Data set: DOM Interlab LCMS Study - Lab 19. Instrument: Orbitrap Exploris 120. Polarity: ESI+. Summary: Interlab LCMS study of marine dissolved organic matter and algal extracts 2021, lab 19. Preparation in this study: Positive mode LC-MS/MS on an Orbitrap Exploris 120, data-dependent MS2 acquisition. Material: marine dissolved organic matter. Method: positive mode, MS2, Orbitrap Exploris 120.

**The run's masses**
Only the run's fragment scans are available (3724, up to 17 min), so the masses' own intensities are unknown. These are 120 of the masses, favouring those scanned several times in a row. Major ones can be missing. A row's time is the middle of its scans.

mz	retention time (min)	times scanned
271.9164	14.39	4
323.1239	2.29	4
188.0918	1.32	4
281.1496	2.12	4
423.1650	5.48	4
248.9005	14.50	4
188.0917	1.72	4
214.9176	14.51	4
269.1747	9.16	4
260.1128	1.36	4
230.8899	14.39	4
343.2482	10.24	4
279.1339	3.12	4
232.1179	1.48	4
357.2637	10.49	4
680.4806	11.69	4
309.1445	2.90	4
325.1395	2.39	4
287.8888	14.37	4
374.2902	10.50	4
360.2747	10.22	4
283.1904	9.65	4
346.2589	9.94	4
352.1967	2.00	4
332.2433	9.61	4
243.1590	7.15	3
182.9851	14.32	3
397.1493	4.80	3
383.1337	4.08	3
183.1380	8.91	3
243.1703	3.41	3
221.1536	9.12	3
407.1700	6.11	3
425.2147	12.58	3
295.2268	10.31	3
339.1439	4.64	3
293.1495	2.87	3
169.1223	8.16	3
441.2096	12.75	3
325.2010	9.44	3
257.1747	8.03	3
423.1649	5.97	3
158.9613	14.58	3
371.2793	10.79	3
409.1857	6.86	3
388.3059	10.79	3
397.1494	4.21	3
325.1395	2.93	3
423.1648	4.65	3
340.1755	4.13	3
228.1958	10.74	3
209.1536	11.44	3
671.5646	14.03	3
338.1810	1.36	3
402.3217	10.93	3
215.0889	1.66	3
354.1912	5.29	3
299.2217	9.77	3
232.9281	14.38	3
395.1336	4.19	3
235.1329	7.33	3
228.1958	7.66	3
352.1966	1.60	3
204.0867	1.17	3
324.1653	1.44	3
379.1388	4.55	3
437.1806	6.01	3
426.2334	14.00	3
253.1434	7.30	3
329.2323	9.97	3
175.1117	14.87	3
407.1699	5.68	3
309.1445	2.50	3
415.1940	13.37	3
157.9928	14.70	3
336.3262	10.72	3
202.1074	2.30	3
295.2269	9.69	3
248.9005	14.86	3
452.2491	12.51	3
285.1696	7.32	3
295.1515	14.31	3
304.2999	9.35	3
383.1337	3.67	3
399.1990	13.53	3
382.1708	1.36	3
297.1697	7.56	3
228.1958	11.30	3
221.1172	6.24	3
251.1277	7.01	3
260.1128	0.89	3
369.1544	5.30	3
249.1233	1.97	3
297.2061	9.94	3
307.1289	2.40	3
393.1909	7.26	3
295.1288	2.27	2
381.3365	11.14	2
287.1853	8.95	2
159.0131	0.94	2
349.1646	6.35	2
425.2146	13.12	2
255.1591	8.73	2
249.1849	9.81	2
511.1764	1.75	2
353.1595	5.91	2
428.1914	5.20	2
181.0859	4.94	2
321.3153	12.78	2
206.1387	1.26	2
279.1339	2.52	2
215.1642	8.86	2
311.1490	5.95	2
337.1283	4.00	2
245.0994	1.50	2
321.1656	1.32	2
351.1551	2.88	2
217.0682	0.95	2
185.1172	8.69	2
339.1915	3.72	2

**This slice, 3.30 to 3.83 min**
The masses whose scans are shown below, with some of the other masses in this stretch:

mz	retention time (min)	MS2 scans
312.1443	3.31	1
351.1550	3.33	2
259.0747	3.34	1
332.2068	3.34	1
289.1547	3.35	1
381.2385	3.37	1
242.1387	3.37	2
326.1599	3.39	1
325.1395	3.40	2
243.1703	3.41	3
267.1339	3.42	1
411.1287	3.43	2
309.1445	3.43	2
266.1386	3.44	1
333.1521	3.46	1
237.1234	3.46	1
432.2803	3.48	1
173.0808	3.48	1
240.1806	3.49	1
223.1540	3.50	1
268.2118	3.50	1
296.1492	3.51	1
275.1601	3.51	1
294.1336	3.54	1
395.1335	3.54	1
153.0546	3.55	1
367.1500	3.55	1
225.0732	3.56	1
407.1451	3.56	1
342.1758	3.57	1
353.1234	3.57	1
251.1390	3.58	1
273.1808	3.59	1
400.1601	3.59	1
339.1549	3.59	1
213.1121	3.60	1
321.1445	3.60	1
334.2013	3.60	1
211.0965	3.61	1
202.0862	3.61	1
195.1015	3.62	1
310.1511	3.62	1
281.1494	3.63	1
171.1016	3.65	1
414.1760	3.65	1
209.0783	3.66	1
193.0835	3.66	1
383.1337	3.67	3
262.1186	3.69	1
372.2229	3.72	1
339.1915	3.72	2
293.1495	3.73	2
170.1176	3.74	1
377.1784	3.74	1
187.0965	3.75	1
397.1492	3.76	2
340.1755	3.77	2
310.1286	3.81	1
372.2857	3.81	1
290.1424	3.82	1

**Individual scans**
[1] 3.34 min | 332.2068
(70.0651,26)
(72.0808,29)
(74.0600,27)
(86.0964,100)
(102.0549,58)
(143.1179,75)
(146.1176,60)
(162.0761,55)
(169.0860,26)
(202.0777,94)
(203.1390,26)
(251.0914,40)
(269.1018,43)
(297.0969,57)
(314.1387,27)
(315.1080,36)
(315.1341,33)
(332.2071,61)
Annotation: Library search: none. No confident formula. By mass alone: 169.0860 C9H13O3+, 162.0761 C6H12NO4+, 146.1176 C7H16NO2+, 143.1179 C7H15N2O+, 102.0549 C4H8NO2+, 86.0964 C5H12N+, 74.0600 C3H8NO+, 72.0808 C4H10N+, 70.0651 C4H8N+. Often a marker: 86.0964 (leucine or isoleucine immonium), 70.0651 (proline immonium); isomers are possible.

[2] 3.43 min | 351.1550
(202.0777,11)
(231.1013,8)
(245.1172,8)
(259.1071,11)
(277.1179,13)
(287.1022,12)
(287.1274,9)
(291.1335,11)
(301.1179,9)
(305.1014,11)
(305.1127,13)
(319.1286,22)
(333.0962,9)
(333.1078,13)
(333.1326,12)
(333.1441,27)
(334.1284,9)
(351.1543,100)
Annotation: Best ion formula, uncertain: C17H23N2O6+.
Fragment ions: 231.1013: C14H15O3+ (loss of C3H8N2O3); 245.1172: C15H17O3+ (loss of C2H6N2O3); 259.1071: C14H15N2O3+ (loss of C3H8O3); 277.1179: C14H17N2O4+ (loss of C3H6O2); 287.1022: C15H15N2O4+; 291.1335: C15H19N2O4+ (loss of C2H4O2); 301.1179: C16H17N2O4+; 305.1014: C16H17O6+ (loss of CH6N2); 305.1127: C15H17N2O5+ (loss of C2H6O); 319.1286: C16H19N2O5+ (loss of CH4O); 333.1441: C17H21N2O5+ (loss of H2O); 334.1284: C17H20NO6+ (loss of NH3); 351.1543: C17H23N2O6+ (precursor)

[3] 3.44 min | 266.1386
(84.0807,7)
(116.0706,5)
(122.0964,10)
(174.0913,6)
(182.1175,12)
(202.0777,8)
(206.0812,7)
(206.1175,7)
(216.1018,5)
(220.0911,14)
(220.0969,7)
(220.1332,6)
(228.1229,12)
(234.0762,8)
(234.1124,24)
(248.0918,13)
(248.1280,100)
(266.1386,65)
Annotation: The ion is C14H20NO4+.
Fragment ions: 84.0807: C5H10N+ (loss of C9H10O4); 116.0706: C5H10NO2+ (loss of C9H10O2); 122.0964: C8H12N+ (loss of C6H8O4); 174.0913: C11H12NO+ (loss of C3H8O3); 182.1175: C10H16NO2+ (loss of C4H4O2); 206.0812: C11H12NO3+ (loss of C3H8O); 206.1175: C12H16NO2+ (loss of C2H4O2); 216.1018: C13H14NO2+; 220.0969: C12H14NO3+ (loss of C2H6O); 220.1332: C13H18NO2+ (loss of CH2O2); 228.1229: C11H18NO4+ (loss of C3H2); 234.1124: C13H16NO3+ (loss of CH4O); 248.1280: C14H18NO3+ (loss of H2O); 266.1386: C14H20NO4+ (precursor)

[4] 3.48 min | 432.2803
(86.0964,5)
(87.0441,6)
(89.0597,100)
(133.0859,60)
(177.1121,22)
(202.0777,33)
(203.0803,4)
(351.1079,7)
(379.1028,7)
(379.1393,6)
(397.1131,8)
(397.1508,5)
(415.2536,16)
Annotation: Likely Nonaethylene glycol, OCCOCCOCCOCCOCCOCCOCCOCCOCCO (C18H38O10, [M+NH4]+). Class: Organooxygen compounds.
Ranked candidates for C18H38O10 [M+NH4]+: 0.83 Nonaethylene glycol, OCCOCCOCCOCCOCCOCCOCCOCCOCCO; 0.17 none of these
Fragment ions: 87.0441: C4H7O2+; 89.0597: C4H9O2+ from *CCOCCO; 133.0859: C6H13O3+ from *CCOCCOCCO; 177.1121: C8H17O4+ from *CCOCCOCCOCCO; 415.2536: C18H39O10+ (loss of NH3)

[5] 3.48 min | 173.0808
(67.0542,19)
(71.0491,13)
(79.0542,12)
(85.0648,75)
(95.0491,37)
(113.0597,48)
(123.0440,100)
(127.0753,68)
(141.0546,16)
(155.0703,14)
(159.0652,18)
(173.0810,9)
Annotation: Likely formula C8H12O4 ([M+H]+, ion C8H13O4+).
Fragment ions: 67.0542: C5H7+ (loss of C3H6O4); 71.0491: C4H7O+ (loss of C4H6O3); 79.0542: C6H7+ (loss of C2H6O4); 85.0648: C5H9O+ (loss of C3H4O3); 95.0491: C6H7O+ (loss of C2H6O3); 113.0597: C6H9O2+ (loss of C2H4O2); 123.0440: C7H7O2+; 127.0753: C7H11O2+ (loss of CH2O2); 141.0546: C7H9O3+ (loss of CH4O); 155.0703: C8H11O3+ (loss of H2O); 159.0652: C7H11O4+ (loss of CH2); 173.0810: C8H13O4+ (precursor)

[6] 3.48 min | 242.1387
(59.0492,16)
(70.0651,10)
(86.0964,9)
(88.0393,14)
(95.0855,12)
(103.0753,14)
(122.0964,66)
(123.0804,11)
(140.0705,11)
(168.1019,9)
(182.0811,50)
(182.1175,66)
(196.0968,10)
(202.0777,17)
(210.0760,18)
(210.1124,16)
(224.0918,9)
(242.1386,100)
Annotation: The ion is C12H20NO4+.
Fragment ions: 59.0492: C3H7O+ (loss of C9H13NO3); 70.0651: C4H8N+ (loss of C8H12O4); 86.0964: C5H12N+ (loss of C7H8O4); 88.0393: C3H6NO2+ (loss of C9H14O2); 95.0855: C7H11+ (loss of C5H9NO4); 103.0753: C5H11O2+ (loss of C7H9NO2); 122.0964: C8H12N+ (loss of C4H8O4); 140.0705: C7H10NO2+ (loss of C5H10O2); 168.1019: C9H14NO2+ (loss of C3H6O2); 182.0811: C9H12NO3+ (loss of C3H8O); 182.1175: C10H16NO2+ (loss of C2H4O2); 196.0968: C10H14NO3+ (loss of C2H6O); 210.1124: C11H16NO3+ (loss of CH4O); 242.1386: C12H20NO4+ (precursor)

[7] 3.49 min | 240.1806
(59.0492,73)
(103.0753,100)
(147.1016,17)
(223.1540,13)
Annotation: Best structure, with high confidence: Tetraglyme, COCCOCCOCCOCCOC (C10H22O5, [M+NH4]+). Class: Organooxygen compounds.
Ranked candidates for C10H22O5 [M+NH4]+: 0.99 Tetraglyme, COCCOCCOCCOCCOC; 0.01 none of these
Fragment ions: 59.0492: C3H7O+; 103.0753: C5H11O2+ from *CCOCCOC; 147.1016: C7H15O3+ from *CCOCCOCCOC; 223.1540: C10H23O5+ (loss of NH3)

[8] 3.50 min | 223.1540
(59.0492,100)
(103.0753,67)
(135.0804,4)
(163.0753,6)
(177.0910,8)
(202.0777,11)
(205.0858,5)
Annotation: Elutes with scan 7, and the two masses fit one molecule, C10H22O5, as [M+NH4]+ there and [M+H]+ here. [M+H]+ of C10H22O5; best candidate, uncertain: Tetraglyme, COCCOCCOCCOCCOC. Class: Organooxygen compounds.
Ranked candidates for C10H22O5 [M+H]+: 0.63 Tetraglyme, COCCOCCOCCOCCOC; 0.37 none of these
Fragment ions: 59.0492: C3H7O+ (loss of C7H16O4); 103.0753: C5H11O2+ (loss of C5H12O3); 135.0804: C9H11O+

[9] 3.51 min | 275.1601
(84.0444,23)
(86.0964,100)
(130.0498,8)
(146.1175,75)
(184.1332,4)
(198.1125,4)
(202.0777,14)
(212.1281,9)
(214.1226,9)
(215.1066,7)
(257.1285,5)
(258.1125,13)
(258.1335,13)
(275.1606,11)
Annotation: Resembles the [M+H]+ spectrum of gamma-Glutamylleucine (CC(C)CC(N=C(O)CCC(N)C(=O)O)C(=O)O, m/z 261.1445); the precursor differs by +CH2. So [M+H]+ of C12H22N2O5. Probably one more CH2 (methylated form or homolog); the site is not known. Treat the relationship as a lead only.
Fragment ions: 84.0444: C4H6NO+ (loss of C8H17NO4); 86.0964: C5H12N+ (loss of C7H11NO5); 130.0498: C5H8NO3+ (loss of C7H15NO2); 146.1175: C7H16NO2+ (loss of C5H7NO3); 184.1332: C10H18NO2+ (loss of C2H5NO3); 198.1125: C10H16NO3+ (loss of C2H7NO2); 212.1281: C11H18NO3+ (loss of CH5NO2); 258.1335: C12H20NO5+ (loss of NH3); 275.1606: C12H23N2O5+ (precursor)

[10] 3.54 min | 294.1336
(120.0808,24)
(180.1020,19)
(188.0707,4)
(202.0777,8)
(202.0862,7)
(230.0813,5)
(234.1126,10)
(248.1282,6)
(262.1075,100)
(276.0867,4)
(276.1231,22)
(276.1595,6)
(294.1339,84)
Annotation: The ion is C15H20NO5+.
Fragment ions: 120.0808: C8H10N+ (loss of C7H10O5); 180.1020: C10H14NO2+ (loss of C5H6O3); 188.0707: C11H10NO2+ (loss of C4H10O3); 230.0813: C13H12NO3+; 234.1126: C13H16NO3+ (loss of C2H4O2); 248.1282: C14H18NO3+ (loss of CH2O2); 262.1075: C14H16NO4+ (loss of CH4O); 276.1231: C15H18NO4+ (loss of H2O); 294.1339: C15H20NO5+ (precursor)

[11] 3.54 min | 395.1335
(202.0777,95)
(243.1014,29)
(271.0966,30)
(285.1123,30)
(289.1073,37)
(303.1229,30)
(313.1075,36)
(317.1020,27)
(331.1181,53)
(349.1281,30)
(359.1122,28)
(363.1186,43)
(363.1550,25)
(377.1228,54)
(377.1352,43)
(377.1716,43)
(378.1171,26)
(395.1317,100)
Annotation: Level 4: C19H22O9 | [M+H]+.
Fragment ions: 243.1014: C15H15O3+ (loss of C4H8O6); 271.0966: C16H15O4+ (loss of C3H8O5); 285.1123: C17H17O4+ (loss of C2H6O5); 289.1073: C16H17O5+ (loss of C3H6O4); 303.1229: C17H19O5+ (loss of C2H4O4); 313.1075: C18H17O5+; 317.1020: C17H17O6+ (loss of C2H6O3); 331.1181: C18H19O6+ (loss of CH2O2 + H2O); 349.1281: C18H21O7+ (loss of CH2O2); 359.1122: C19H19O7+ (loss of 2 H2O); 377.1228: C19H21O8+ (loss of H2O); 395.1317: C19H23O9+ (precursor)

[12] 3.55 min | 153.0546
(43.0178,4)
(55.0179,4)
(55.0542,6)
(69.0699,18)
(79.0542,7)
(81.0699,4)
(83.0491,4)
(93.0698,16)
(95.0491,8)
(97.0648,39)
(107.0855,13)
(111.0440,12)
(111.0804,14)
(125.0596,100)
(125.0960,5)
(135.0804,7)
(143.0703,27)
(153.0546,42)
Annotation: The ion is C8H9O3+.
Fragment ions: 43.0178: C2H3O+ (loss of C6H6O2); 55.0179: C3H3O+ (loss of C5H6O2); 55.0542: C4H7+ (loss of C4H2O3); 69.0699: C5H9+ (loss of C3O3); 79.0542: C6H7+ (loss of C2H2O3); 81.0699: C6H9+ (loss of C2O3); 83.0491: C5H7O+ (loss of C3H2O2); 95.0491: C6H7O+ (loss of C2H2O2); 97.0648: C6H9O+ (loss of C2O2); 111.0440: C6H7O2+ (loss of C2H2O); 125.0596: C7H9O2+ (loss of CO); 153.0546: C8H9O3+ (precursor)

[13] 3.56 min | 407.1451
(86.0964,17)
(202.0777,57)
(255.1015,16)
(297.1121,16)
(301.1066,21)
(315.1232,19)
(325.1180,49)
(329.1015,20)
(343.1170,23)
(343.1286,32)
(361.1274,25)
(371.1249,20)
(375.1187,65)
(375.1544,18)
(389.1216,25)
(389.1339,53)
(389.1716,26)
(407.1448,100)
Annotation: Formula C19H22N2O8 ([M+H]+), rings plus double bonds: 10. No structure assigned.
Fragment ions: 86.0964: C5H12N+; 255.1015: C16H15O3+ (loss of C3H8N2O5); 297.1121: C18H17O4+ (loss of CH6N2O4); 301.1066: C17H17O5+ (loss of C2H6N2O3); 315.1232: C18H19O5+ (loss of CH4N2O3); 325.1180: C18H17N2O4+; 329.1015: C18H17O6+ (loss of CH6N2O2); 343.1286: C18H19N2O5+ (loss of CH2O2 + H2O); 375.1187: C18H19N2O7+ (loss of CH4O); 389.1339: C19H21N2O7+ (loss of H2O); 407.1448: C19H23N2O8+ (precursor)

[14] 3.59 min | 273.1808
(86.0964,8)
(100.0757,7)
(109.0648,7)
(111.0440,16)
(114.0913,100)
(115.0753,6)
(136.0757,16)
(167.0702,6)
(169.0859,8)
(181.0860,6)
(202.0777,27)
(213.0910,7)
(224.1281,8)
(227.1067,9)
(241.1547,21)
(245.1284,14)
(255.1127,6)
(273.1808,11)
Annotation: Likely formula C13H24N2O4 ([M+H]+, ion C13H25N2O4+). Class: Fatty Acyls.
Fragment ions: 86.0964: C5H12N+ (loss of C8H13NO4); 100.0757: C5H10NO+ (loss of C8H15NO3); 109.0648: C7H9O+ (loss of C6H16N2O3); 111.0440: C6H7O2+ (loss of C7H18N2O2); 114.0913: C6H12NO+ (loss of C7H13NO3); 115.0753: C6H11O2+ (loss of C7H14N2O2); 136.0757: C8H10NO+; 169.0859: C9H13O3+ (loss of C4H12N2O); 181.0860: C10H13O3+; 224.1281: C12H18NO3+; 241.1547: C12H21N2O3+ (loss of CH4O); 273.1808: C13H25N2O4+ (precursor)

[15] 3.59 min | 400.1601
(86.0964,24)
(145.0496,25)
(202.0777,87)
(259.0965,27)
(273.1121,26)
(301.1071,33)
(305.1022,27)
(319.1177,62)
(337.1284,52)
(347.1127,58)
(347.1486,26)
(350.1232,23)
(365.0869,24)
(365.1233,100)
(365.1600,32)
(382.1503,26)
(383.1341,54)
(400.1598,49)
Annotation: The ion is C18H26NO9+.
Fragment ions: 145.0496: C6H9O4+; 259.0965: C15H15O4+; 273.1121: C16H17O4+; 301.1071: C17H17O5+; 305.1022: C16H17O6+; 319.1177: C17H19O6+; 337.1284: C17H21O7+ (loss of CH5NO2); 347.1127: C18H19O7+ (loss of 2 H2O + NH3); 350.1232: C17H20NO7+; 365.1233: C18H21O8+ (loss of H2O + NH3); 382.1503: C18H24NO8+ (loss of H2O); 383.1341: C18H23O9+ (loss of NH3); 400.1598: C18H26NO9+ (precursor)

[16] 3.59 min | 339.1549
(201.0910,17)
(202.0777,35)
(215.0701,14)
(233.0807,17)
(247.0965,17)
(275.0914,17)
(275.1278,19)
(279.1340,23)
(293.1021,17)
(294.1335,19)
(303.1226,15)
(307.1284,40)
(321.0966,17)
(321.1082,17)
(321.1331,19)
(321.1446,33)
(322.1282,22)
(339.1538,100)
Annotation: The ion is C16H23N2O6+.
Fragment ions: 201.0910: C13H13O2+ (loss of C3H10N2O4); 215.0701: C13H11O3+; 233.0807: C13H13O4+ (loss of C3H10N2O2); 247.0965: C14H15O4+ (loss of C2H8N2O2); 275.0914: C15H15O5+; 279.1340: C14H19N2O4+ (loss of C2H4O2); 293.1021: C15H17O6+ (loss of CH6N2); 294.1335: C15H20NO5+ (loss of CH3NO); 307.1284: C15H19N2O5+ (loss of CH4O); 321.1446: C16H21N2O5+ (loss of H2O); 322.1282: C16H20NO6+ (loss of NH3); 339.1538: C16H23N2O6+ (precursor)

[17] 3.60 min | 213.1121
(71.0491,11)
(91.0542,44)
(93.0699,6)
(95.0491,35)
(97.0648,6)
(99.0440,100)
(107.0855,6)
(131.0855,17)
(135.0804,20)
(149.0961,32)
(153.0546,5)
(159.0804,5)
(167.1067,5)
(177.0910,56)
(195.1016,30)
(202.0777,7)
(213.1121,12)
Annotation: The ion is C11H17O4+.
Fragment ions: 71.0491: C4H7O+ (loss of C7H10O3); 91.0542: C7H7+ (loss of C4H10O4); 93.0699: C7H9+ (loss of C4H8O4); 95.0491: C6H7O+ (loss of C5H10O3); 97.0648: C6H9O+ (loss of C5H8O3); 99.0440: C5H7O2+ (loss of C6H10O2); 107.0855: C8H11+ (loss of C3H6O4); 131.0855: C10H11+; 135.0804: C9H11O+ (loss of C2H6O3); 149.0961: C10H13O+ (loss of CH2O2 + H2O); 153.0546: C8H9O3+ (loss of C3H8O); 159.0804: C11H11O+ (loss of 3 H2O); 167.1067: C10H15O2+ (loss of CH2O2); 177.0910: C11H13O2+ (loss of 2 H2O); 195.1016: C11H15O3+ (loss of H2O); 213.1121: C11H17O4+ (precursor)

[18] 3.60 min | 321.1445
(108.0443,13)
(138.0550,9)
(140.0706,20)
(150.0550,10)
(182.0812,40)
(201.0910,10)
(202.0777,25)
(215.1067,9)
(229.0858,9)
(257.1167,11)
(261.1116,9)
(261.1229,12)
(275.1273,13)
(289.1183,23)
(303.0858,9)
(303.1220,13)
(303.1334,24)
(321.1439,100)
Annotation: The ion is C16H21N2O5+.
Fragment ions: 108.0443: C6H6NO+; 138.0550: C7H8NO2+ (loss of C9H13NO3); 140.0706: C7H10NO2+ (loss of C9H11NO3); 150.0550: C8H8NO2+ (loss of C8H13NO3); 182.0812: C9H12NO3+ (loss of C7H9NO2); 201.0910: C13H13O2+ (loss of C3H8N2O3); 215.1067: C14H15O2+ (loss of C2H6N2O3); 229.0858: C14H13O3+ (loss of C2H8N2O2); 261.1116: C15H17O4+ (loss of CH4N2O); 261.1229: C14H17N2O3+ (loss of C2H4O2); 289.1183: C15H17N2O4+ (loss of CH4O); 303.1334: C16H19N2O4+ (loss of H2O); 321.1439: C16H21N2O5+ (precursor)

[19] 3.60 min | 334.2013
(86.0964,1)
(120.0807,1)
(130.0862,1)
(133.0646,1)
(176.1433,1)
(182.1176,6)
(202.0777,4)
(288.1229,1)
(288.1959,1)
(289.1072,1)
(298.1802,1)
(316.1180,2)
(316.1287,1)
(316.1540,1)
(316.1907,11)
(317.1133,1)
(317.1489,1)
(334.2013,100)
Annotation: Likely formula C19H27NO4 ([M+H]+, ion C19H28NO4+).
Ranked candidates for C19H27NO4 [M+H]+: 0.51 Drotebanol, COc1ccc2c(c1OC)C13CCN(C)C(C2)C1(O)CCC(O)C3; 0.06 C=C1CC(O)C2C(OC(=O)C2N2CCCCC2)C2C(C)C(=O)CC12; 0.43 none of these
Fragment ions: 86.0964: C5H12N+; 120.0807: C8H10N+; 130.0862: C6H12NO2+; 133.0646: C9H9O+; 176.1433: C12H18N+ (loss of C7H10O4); 182.1176: C10H16NO2+ (loss of C9H12O2); 288.1959: C18H26NO2+ (loss of CH2O2); 298.1802: C19H24NO2+ (loss of 2 H2O); 316.1907: C19H26NO3+ (loss of H2O); 334.2013: C19H28NO4+ (precursor)

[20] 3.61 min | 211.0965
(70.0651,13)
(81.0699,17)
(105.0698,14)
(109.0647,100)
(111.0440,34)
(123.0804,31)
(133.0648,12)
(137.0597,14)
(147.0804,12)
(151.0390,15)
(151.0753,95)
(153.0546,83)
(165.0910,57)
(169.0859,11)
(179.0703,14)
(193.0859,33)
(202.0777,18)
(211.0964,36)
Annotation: Formula only (level 4): C11H14O4, [M+H]+.
Fragment ions: 81.0699: C6H9+ (loss of C5H6O4); 105.0698: C8H9+ (loss of C3H6O4); 109.0647: C7H9O+ (loss of C4H6O3); 111.0440: C6H7O2+ (loss of C5H8O2); 133.0648: C9H9O+ (loss of C2H6O3); 137.0597: C8H9O2+ (loss of C3H6O2); 147.0804: C10H11O+ (loss of CH2O2 + H2O); 151.0390: C8H7O3+ (loss of C3H8O); 151.0753: C9H11O2+ (loss of C2H4O2); 153.0546: C8H9O3+ (loss of C3H6O); 165.0910: C10H13O2+ (loss of CH2O2); 169.0859: C9H13O3+ (loss of C2H2O); 179.0703: C10H11O3+ (loss of CH4O); 193.0859: C11H13O3+ (loss of H2O); 211.0964: C11H15O4+ (precursor)

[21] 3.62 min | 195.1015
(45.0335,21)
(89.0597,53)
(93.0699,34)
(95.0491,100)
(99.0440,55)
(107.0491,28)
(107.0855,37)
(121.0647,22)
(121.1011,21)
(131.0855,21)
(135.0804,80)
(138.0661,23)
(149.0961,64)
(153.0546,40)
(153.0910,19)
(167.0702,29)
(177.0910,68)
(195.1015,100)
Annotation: The ion is C11H15O3+.
Fragment ions: 45.0335: C2H5O+ (loss of C9H10O2); 93.0699: C7H9+ (loss of C4H6O3); 95.0491: C6H7O+ (loss of C5H8O2); 99.0440: C5H7O2+ (loss of C6H8O); 107.0491: C7H7O+ (loss of C4H8O2); 107.0855: C8H11+ (loss of C3H4O3); 121.0647: C8H9O+ (loss of C3H6O2); 131.0855: C10H11+ (loss of CH2O2 + H2O); 135.0804: C9H11O+ (loss of C2H4O2); 149.0961: C10H13O+ (loss of CH2O2); 153.0546: C8H9O3+ (loss of C3H6); 153.0910: C9H13O2+ (loss of C2H2O); 167.0702: C9H11O3+ (loss of C2H4); 177.0910: C11H13O2+ (loss of H2O); 195.1015: C11H15O3+ (precursor)

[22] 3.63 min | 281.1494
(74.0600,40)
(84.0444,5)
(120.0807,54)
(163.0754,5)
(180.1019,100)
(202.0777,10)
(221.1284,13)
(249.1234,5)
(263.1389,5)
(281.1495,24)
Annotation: Likely formula C14H20N2O4 ([M+H]+, ion C14H21N2O4+). Class: Carboxylic acids and derivatives.
Ranked candidates for C14H20N2O4 [M+H]+: 0.17 COC(=O)C(Cc1ccccc1)NC(=O)C(N)C(C)O (in silico); 0.83 none of these
Fragment ions: 74.0600: C3H8NO+; 84.0444: C4H6NO+ (loss of C10H15NO3); 120.0807: C8H10N+ (loss of C6H11NO4); 163.0754: C10H11O2+ (loss of C4H10N2O2); 180.1019: C10H14NO2+ (loss of C4H7NO2); 221.1284: C12H17N2O2+ (loss of C2H4O2); 249.1234: C13H17N2O3+ (loss of CH4O); 263.1389: C14H19N2O3+ (loss of H2O); 281.1495: C14H21N2O4+ (precursor)

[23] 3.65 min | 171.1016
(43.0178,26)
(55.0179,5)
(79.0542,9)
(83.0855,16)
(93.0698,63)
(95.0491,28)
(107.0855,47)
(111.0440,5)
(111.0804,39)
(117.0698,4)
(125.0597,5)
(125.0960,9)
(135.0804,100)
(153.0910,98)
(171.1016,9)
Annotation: Level 3: related to the [M+H]+ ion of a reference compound, CC=CC(CC(=O)O)CC(=O)O, with +CH2 -O (-1.9793 Da). Formula C9H14O3, [M+H]+. Treat the relationship as a lead only.
Fragment ions: 79.0542: C6H7+ (loss of C3H8O3); 83.0855: C6H11+ (loss of C3H4O3); 93.0698: C7H9+ (loss of C2H6O3); 95.0491: C6H7O+ (loss of C3H8O2); 107.0855: C8H11+ (loss of CH2O2 + H2O); 111.0804: C7H11O+ (loss of C2H4O2); 125.0960: C8H13O+ (loss of CH2O2); 135.0804: C9H11O+ (loss of 2 H2O); 153.0910: C9H13O2+ (loss of H2O); 171.1016: C9H15O3+ (precursor)

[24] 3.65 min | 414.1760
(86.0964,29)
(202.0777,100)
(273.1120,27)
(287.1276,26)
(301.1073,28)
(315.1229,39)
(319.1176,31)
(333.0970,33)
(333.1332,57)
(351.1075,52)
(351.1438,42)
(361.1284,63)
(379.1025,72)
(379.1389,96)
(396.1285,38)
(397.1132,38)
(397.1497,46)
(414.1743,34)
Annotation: The ion is C19H28NO9+.
Fragment ions: 273.1120: C16H17O4+; 287.1276: C17H19O4+; 301.1073: C17H17O5+; 315.1229: C18H19O5+; 319.1176: C17H19O6+; 333.0970: C17H17O7+; 333.1332: C18H21O6+; 351.1075: C17H19O8+; 351.1438: C18H23O7+ (loss of CH5NO2); 361.1284: C19H21O7+ (loss of 2 H2O + NH3); 379.1389: C19H23O8+ (loss of H2O + NH3); 397.1497: C19H25O9+ (loss of NH3); 414.1743: C19H28NO9+ (precursor)

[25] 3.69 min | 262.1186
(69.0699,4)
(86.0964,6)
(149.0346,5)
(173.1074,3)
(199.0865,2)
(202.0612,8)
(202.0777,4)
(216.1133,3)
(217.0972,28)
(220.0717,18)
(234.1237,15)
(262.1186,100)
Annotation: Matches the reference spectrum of Imazapyr. Formula C13H15N3O3, ion [M+H]+, structure CC(C)C1(C)N=C(c2ncccc2C(=O)O)NC1=O.
Fragment ions: 69.0699: C5H9+ (loss of C8H7N3O3); 86.0964: C5H12N+ (loss of C8H4N2O3); 149.0346: C7H5N2O2+ (loss of C6H11NO); 173.1074: C11H13N2+ (loss of C2H3NO3); 199.0865: C12H11N2O+ (loss of CH5NO2); 202.0612: C10H8N3O2+ (loss of C3H8O); 216.1133: C12H14N3O+ (loss of CH2O2); 217.0972: C12H13N2O2+ (loss of CH3NO); 220.0717: C10H10N3O3+ (loss of C3H6); 234.1237: C12H16N3O2+ (loss of CO); 262.1186: C13H16N3O3+ (precursor)

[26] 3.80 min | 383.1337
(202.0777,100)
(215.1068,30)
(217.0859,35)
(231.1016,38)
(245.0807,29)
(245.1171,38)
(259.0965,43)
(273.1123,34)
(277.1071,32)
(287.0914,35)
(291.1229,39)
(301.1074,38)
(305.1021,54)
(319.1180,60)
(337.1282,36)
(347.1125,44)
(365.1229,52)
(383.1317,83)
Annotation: Level 4: C18H23O9+.
Fragment ions: 215.1068: C14H15O2+ (loss of C4H8O7); 217.0859: C13H13O3+ (loss of C5H10O6); 231.1016: C14H15O3+ (loss of C4H8O6); 245.0807: C14H13O4+ (loss of C4H10O5); 245.1171: C15H17O3+ (loss of C3H6O6); 259.0965: C15H15O4+ (loss of C3H8O5); 273.1123: C16H17O4+ (loss of C2H6O5); 277.1071: C15H17O5+ (loss of C3H6O4); 287.0914: C16H15O5+; 291.1229: C16H19O5+ (loss of C2H4O4); 301.1074: C17H17O5+; 305.1021: C16H17O6+ (loss of C2H6O3); 319.1180: C17H19O6+ (loss of CH2O2 + H2O); 337.1282: C17H21O7+ (loss of CH2O2); 347.1125: C18H19O7+ (loss of 2 H2O); 365.1229: C18H21O8+ (loss of H2O); 383.1317: C18H23O9+ (precursor)

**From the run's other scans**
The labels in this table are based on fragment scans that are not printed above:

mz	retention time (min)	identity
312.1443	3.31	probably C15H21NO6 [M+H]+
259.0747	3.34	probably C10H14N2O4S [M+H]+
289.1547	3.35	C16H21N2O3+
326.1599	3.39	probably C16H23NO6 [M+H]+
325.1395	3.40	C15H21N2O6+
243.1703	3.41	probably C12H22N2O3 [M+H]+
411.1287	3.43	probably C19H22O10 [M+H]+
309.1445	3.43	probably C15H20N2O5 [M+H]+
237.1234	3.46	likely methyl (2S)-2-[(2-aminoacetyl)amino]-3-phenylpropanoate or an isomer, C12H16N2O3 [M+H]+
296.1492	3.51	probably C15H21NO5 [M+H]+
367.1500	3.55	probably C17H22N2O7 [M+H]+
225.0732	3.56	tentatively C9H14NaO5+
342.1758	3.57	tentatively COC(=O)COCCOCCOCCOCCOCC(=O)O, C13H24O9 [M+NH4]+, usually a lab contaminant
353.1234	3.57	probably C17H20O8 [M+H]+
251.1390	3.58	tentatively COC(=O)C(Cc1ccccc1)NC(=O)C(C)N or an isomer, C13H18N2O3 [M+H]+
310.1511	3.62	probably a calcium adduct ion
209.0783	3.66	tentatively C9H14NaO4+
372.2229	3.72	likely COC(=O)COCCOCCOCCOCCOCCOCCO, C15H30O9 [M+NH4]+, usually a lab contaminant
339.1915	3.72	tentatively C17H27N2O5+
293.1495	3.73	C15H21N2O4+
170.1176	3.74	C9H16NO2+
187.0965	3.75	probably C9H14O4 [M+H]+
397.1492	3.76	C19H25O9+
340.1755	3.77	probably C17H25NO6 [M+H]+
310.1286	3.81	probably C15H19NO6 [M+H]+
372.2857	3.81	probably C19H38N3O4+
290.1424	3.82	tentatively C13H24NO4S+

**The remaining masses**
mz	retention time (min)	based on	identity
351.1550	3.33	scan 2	tentatively C17H23N2O6+
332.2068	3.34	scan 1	unknown
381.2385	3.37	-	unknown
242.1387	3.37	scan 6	C12H20NO4+
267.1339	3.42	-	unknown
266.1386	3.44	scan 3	C14H20NO4+
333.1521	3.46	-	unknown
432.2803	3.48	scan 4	likely Nonaethylene glycol, C18H38O10 [M+NH4]+, usually a lab contaminant
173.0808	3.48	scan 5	probably C8H12O4 [M+H]+
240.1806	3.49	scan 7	Tetraglyme, C10H22O5 [M+NH4]+, usually a lab contaminant
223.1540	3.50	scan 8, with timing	probably [M+H]+ of the molecule that gives 240.1806 (Tetraglyme), usually a lab contaminant
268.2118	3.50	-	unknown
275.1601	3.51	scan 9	probably C12H22N2O5 [M+H]+
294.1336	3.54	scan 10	C15H20NO5+
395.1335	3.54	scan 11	probably C19H22O9 [M+H]+
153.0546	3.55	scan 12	C8H9O3+
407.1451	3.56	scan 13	probably C19H22N2O8 [M+H]+
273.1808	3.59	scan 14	probably C13H24N2O4 [M+H]+
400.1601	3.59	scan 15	C18H26NO9+
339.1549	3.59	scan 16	C16H23N2O6+
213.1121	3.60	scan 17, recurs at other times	C11H17O4+ (perhaps background, or a peak's tail)
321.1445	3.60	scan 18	C16H21N2O5+
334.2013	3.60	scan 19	probably C19H27NO4 [M+H]+
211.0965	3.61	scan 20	probably C11H14O4 [M+H]+
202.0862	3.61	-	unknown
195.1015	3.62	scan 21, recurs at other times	C11H15O3+ (perhaps background, or a peak's tail)
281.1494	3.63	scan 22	probably C14H20N2O4 [M+H]+
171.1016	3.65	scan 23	probably C9H14O3 [M+H]+
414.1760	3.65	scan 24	C19H28NO9+
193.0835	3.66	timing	probably [M+Na]+ of the molecule that gives 171.1016 (C9H14O3)
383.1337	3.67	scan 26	C18H23O9+
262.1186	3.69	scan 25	putatively Imazapyr, C13H15N3O3 [M+H]+
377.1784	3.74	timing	probably [M+Na]+ of the molecule that gives 372.2229 (likely COC(=O)COCCOCCOCCOCCOCCOCCO), usually a lab contaminant

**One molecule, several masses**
- At 3.49 min, 2 masses probably come from one molecule, Tetraglyme (C10H22O5), usually a lab contaminant: 240.1806 [M+NH4]+ and 223.1540 [M+H]+.
- At 3.65 min, 2 masses probably come from one molecule, C9H14O3: 171.1016 [M+H]+ and 193.0835 [M+Na]+.
- At 3.72 min, 2 masses probably come from one molecule, likely COC(=O)COCCOCCOCCOCCOCCOCCO (C15H30O9), usually a lab contaminant: 372.2229 [M+NH4]+ and 377.1784 [M+Na]+.